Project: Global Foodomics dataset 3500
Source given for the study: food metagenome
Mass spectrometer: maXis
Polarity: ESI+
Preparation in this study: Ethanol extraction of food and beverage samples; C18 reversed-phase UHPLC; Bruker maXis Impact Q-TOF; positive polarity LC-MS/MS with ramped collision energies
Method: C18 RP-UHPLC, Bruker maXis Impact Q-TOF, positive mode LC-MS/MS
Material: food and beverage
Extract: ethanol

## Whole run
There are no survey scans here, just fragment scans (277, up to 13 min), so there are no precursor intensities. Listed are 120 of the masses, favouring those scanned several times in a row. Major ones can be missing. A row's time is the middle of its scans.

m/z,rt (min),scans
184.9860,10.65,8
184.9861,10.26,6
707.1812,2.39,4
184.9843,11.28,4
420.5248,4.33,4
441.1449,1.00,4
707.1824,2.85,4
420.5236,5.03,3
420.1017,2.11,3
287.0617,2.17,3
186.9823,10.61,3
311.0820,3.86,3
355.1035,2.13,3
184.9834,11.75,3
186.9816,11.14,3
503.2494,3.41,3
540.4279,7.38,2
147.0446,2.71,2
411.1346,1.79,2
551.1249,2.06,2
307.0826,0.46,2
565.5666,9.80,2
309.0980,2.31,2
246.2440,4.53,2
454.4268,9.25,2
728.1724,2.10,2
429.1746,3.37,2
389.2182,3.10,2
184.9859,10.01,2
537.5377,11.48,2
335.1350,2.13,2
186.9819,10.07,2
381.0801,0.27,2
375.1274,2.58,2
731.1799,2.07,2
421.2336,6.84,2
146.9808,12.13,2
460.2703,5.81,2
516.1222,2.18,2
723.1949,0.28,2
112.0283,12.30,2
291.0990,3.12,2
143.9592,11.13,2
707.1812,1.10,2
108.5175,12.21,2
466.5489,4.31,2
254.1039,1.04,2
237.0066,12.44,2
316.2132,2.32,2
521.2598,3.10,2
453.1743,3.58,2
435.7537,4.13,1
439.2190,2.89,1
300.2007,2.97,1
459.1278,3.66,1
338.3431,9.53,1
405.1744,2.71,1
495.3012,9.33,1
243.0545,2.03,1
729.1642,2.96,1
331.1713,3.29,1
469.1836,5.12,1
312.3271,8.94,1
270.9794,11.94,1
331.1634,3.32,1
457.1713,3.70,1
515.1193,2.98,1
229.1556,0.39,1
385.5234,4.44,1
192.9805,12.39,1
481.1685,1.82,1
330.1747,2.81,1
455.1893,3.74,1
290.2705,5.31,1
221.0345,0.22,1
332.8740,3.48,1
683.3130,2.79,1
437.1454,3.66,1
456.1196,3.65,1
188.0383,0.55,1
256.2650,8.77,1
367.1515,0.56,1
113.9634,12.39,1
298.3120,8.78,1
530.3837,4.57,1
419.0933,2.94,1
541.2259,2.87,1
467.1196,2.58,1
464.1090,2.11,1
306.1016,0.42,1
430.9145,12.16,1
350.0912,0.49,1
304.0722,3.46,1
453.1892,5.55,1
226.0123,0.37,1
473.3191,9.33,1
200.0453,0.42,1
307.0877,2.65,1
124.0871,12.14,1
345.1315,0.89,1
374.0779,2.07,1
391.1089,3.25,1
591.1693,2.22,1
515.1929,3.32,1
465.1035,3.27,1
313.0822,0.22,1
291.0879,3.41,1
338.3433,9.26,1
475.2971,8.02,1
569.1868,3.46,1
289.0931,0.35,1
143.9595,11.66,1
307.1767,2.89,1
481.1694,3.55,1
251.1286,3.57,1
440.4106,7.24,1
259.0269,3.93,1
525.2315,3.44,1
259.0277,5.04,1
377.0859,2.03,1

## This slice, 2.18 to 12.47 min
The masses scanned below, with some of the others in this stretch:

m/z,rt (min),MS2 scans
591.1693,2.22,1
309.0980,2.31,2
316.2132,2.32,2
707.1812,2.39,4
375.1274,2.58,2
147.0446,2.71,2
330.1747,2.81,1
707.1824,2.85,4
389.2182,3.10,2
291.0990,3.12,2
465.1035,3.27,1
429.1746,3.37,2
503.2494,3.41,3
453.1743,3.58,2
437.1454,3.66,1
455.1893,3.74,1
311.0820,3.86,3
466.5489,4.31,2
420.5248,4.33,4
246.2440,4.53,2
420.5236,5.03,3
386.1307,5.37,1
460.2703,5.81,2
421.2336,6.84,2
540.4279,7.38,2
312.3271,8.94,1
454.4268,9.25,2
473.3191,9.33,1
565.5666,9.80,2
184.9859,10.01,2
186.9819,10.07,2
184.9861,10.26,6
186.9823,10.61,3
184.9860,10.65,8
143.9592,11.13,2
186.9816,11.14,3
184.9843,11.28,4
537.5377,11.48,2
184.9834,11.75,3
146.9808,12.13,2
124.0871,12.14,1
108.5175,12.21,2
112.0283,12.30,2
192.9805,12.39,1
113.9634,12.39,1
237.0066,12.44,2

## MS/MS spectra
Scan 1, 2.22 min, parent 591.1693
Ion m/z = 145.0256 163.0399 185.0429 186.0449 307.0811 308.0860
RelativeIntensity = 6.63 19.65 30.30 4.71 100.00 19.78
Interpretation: Ion formula C26H32NaO14+; adduct and structure open.
Assigned peaks:
307.0811 C15H15O7+
185.0429 C6H10NaO5+
163.0399 C9H7O3+
145.0256 C7H6NaO2+

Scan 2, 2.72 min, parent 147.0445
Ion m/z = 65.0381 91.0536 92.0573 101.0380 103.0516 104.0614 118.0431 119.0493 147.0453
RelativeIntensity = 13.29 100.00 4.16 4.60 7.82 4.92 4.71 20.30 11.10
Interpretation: Ion formula C9H7O2+; adduct and structure open.
Assigned peaks:
147.0453 precursor
119.0493 C8H7O+
101.0380 C8H5+
91.0536 C7H7+
65.0381 C5H5+

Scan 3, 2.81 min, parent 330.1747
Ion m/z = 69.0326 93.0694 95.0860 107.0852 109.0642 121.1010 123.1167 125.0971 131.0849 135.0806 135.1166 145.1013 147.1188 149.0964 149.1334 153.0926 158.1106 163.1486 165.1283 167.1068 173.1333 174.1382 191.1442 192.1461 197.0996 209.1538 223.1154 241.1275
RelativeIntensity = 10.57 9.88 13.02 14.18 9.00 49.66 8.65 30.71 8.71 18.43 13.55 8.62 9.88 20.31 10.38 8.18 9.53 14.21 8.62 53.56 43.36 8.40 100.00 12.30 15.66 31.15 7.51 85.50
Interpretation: Ion formula C16H28NO4S+; adduct and structure open.
Assigned peaks:
223.1154 C13H19OS+
209.1538 C13H21O2+
197.0996 C11H17OS+
191.1442 C13H19O+
173.1333 C13H17+
167.1068 C10H15O2+
165.1283 C11H17O+
163.1486 C12H19+
149.1334 C11H17+
149.0964 C10H13O+
145.1013 C11H13+
135.1166 C10H15+
135.0806 C9H11O+
131.0849 C10H11+
125.0971 C8H13O+
123.1167 C9H15+
121.1010 C9H13+
109.0642 C7H9O+
107.0852 C8H11+
95.0860 C7H11+
93.0694 C7H9+
69.0326 C4H5O+

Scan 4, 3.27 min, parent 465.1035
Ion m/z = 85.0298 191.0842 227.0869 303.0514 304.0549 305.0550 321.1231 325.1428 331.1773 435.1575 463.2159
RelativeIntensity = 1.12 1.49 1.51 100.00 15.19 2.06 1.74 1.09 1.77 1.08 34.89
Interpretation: Ion formula C21H21O12+; adduct and structure open.
Assigned peaks:
303.0514 C15H11O7+

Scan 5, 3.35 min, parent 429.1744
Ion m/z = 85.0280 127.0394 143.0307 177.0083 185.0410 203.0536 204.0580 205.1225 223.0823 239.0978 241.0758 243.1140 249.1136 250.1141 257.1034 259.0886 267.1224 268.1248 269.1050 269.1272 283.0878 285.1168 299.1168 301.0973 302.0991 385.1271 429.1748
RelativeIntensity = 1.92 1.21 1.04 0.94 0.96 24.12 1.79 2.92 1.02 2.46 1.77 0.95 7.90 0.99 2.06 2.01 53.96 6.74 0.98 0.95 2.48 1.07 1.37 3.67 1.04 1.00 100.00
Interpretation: Likely formula C18H30O10 ([M+Na]+, ion C18H30NaO10+).
Assigned peaks:
429.1748 precursor
267.1224 C14H19O5+
205.1225 C13H17O2+
203.0536 C6H12NaO6+
Candidates for C18H30O10 [M+Na]+, with the chance of each:
11% CC(CC=CCC(C)C(CC(=O)O)OC1OC(CO)C(O)C(O)C1O)C(=O)O
89% not listed

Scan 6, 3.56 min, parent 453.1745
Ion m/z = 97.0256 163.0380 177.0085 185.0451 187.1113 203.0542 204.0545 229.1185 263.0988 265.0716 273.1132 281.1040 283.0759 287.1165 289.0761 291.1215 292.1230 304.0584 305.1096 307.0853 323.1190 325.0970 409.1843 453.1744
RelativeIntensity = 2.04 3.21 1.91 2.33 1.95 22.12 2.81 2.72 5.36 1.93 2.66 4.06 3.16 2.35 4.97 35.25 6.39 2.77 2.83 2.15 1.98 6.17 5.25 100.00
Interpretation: Likely formula C20H30O10 ([M+Na]+, ion C20H30NaO10+).
Assigned peaks:
453.1744 precursor
409.1843 C19H30NaO8+
291.1215 C14H20NaO5+
265.0716 C13H13O6+
203.0542 C8H11O6+
187.1113 C13H15O+
185.0451 C8H9O5+
97.0256 C3H6NaO2+

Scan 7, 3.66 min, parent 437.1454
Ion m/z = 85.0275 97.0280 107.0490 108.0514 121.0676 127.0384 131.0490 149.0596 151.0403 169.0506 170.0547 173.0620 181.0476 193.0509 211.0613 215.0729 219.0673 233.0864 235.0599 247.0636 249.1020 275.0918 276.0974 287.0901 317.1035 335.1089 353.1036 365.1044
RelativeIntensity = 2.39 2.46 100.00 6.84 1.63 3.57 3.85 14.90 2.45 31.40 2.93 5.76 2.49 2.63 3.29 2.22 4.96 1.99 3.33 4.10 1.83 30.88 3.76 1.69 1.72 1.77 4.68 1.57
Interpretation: Neutral formula C21H24O10 ([M+H]+); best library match Phloridzin, SMILES O=C(CCc1ccc(O)cc1)c1c(O)cc(O)cc1OC1OC(CO)C(O)C(O)C1O. Isomers are not excluded.
Assigned peaks:
353.1036 C20H17O6+
317.1035 C17H17O6+
275.0918 C15H15O5+
235.0599 C12H11O5+
211.0613 C10H11O5+
169.0506 C8H9O4+
149.0596 C9H9O2+
131.0490 C9H7O+
127.0384 C6H7O3+
107.0490 C7H7O+
97.0280 C5H5O2+
85.0275 C4H5O2+

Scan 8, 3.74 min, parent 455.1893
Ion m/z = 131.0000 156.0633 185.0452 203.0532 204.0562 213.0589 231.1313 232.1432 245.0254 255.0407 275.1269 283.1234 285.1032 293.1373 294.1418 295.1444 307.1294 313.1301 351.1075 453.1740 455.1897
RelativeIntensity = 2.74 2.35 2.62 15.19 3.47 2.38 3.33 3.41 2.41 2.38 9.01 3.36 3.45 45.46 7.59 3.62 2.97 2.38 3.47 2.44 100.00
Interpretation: Likely formula C20H32O10 ([M+Na]+, ion C20H32NaO10+).
Assigned peaks:
455.1897 precursor
313.1301 C15H21O7+
293.1373 C14H22NaO5+
275.1269 C14H20NaO4+
203.0532 C6H12NaO6+
185.0452 C8H9O5+

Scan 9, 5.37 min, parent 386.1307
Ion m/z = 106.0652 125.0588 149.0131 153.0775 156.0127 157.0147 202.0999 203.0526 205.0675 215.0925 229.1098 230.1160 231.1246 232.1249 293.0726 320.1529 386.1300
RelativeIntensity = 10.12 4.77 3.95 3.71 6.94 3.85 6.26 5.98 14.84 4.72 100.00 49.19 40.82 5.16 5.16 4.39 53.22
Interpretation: Likely formula C18H19N5O3S ([M+H]+, ion C18H20N5O3S+).
Assigned peaks:
386.1300 precursor
231.1246 C12H15N4O+
215.0925 C11H11N4O+
205.0675 C12H13OS+
203.0526 C12H11OS+
106.0652 C7H8N+

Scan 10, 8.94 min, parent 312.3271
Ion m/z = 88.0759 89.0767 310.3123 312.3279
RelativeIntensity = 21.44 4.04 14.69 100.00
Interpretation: Ion formula C20H42NO+; adduct and structure open.
Assigned peaks:
312.3279 precursor
88.0759 C4H10NO+

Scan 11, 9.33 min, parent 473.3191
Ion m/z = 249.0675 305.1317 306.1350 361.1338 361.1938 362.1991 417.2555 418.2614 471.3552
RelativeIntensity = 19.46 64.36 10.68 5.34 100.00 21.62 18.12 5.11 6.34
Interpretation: Likely formula C29H45O3P ([M+H]+, ion C29H46O3P+).
Assigned peaks:
417.2555 C25H38O3P+
361.1938 C21H30O3P+
305.1317 C17H22O3P+
249.0675 C13H14O3P+
Candidates for C29H45O3P [M+H]+, with the chance of each:
25% CC(C)(C)c1ccc(OP(C)(=O)Oc2ccc(C(C)(C)C)cc2C(C)(C)C)c(C(C)(C)C)c1
14% bis(2,4-ditert-butylphenyl) methyl phosphite, COP(Oc1ccc(C(C)(C)C)cc1C(C)(C)C)Oc1ccc(C(C)(C)C)cc1C(C)(C)C
11% Cc1cc(C(C)(C)C)c(OP(O)Oc2ccc(C(C)(C)C)cc2C(C)(C)C)c(C(C)(C)C)c1
50% not listed

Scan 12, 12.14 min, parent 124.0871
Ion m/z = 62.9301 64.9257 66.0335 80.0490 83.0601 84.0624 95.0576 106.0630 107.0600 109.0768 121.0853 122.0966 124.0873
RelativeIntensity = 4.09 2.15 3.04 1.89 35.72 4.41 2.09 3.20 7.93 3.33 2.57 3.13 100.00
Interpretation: Ion formula C6H10N3+; adduct and structure open.
Assigned peaks:
124.0873 precursor
107.0600 C6H7N2+
83.0601 C4H7N2+
80.0490 C5H6N+
66.0335 C4H4N+

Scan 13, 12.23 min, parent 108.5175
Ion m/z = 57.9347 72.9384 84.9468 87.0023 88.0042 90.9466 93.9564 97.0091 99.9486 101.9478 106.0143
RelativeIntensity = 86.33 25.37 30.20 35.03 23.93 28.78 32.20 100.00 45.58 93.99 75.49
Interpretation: Reads as inorganic or metal-containing ion. This scan alone may not settle the call.

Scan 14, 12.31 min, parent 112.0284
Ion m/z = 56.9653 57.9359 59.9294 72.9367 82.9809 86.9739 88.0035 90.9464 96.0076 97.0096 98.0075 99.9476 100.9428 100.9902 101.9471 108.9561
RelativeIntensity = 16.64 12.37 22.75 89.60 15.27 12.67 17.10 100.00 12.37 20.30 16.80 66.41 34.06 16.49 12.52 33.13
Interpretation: Reads as inorganic or metal-containing ion.

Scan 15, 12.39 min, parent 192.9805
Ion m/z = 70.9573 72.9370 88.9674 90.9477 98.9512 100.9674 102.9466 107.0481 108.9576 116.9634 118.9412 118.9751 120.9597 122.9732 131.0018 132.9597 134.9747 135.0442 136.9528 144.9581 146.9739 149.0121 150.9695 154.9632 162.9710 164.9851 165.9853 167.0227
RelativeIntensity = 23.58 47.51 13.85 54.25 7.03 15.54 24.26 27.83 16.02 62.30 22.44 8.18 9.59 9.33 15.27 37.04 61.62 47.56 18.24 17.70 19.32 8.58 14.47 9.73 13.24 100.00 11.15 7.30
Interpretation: Reads as inorganic or metal-containing ion.

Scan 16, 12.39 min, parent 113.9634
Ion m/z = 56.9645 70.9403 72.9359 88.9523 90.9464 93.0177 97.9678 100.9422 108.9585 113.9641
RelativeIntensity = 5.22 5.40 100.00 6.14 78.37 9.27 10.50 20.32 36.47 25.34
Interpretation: Reads as inorganic or metal-containing ion.

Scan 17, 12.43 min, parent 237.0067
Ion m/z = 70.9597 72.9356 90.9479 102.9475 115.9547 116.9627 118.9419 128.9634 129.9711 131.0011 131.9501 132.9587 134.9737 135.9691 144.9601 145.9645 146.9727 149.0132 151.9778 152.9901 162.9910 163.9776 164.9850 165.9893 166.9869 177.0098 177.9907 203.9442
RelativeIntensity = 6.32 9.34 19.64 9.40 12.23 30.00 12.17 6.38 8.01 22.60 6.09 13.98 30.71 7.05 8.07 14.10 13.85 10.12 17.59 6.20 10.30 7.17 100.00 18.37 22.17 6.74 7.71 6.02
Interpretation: Reads as inorganic or metal-containing ion.

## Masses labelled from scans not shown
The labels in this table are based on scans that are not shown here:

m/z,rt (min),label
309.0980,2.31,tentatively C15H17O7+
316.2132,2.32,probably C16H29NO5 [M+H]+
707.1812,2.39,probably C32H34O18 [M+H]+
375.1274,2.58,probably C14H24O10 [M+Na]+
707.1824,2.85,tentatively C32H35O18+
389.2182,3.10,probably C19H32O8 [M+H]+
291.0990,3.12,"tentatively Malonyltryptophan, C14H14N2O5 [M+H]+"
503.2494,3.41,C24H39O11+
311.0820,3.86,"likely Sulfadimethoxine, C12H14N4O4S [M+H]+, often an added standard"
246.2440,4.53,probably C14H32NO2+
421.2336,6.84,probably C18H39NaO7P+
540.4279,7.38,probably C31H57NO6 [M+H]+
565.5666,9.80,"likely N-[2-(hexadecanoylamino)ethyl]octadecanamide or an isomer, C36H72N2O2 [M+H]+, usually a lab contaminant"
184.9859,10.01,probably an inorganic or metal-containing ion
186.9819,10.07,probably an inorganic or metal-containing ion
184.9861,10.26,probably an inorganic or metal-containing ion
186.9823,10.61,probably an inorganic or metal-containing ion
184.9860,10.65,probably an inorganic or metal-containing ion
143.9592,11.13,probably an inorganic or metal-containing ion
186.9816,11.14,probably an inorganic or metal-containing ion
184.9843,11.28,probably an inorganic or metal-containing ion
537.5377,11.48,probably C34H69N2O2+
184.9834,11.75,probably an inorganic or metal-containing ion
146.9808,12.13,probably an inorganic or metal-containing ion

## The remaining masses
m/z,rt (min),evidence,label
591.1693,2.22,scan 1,C26H32NaO14+
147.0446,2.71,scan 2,C9H7O2+
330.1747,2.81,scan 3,C16H28NO4S+
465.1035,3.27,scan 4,C21H21O12+
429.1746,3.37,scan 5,probably C18H30O10 [M+Na]+
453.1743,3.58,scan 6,probably C20H30O10 [M+Na]+
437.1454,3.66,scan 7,"putatively Phloridzin or an isomer, C21H24O10 [M+H]+"
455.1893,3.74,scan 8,probably C20H32O10 [M+Na]+
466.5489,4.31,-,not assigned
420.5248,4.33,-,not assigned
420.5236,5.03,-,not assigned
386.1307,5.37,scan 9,probably C18H19N5O3S [M+H]+
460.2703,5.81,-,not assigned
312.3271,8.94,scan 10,C20H42NO+
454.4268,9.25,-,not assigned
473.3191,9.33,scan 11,probably C29H45O3P [M+H]+
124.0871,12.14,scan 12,C6H10N3+
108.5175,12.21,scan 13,probably an inorganic or metal-containing ion
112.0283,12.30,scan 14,probably an inorganic or metal-containing ion
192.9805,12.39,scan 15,probably an inorganic or metal-containing ion
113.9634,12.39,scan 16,probably an inorganic or metal-containing ion
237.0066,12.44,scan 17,probably an inorganic or metal-containing ion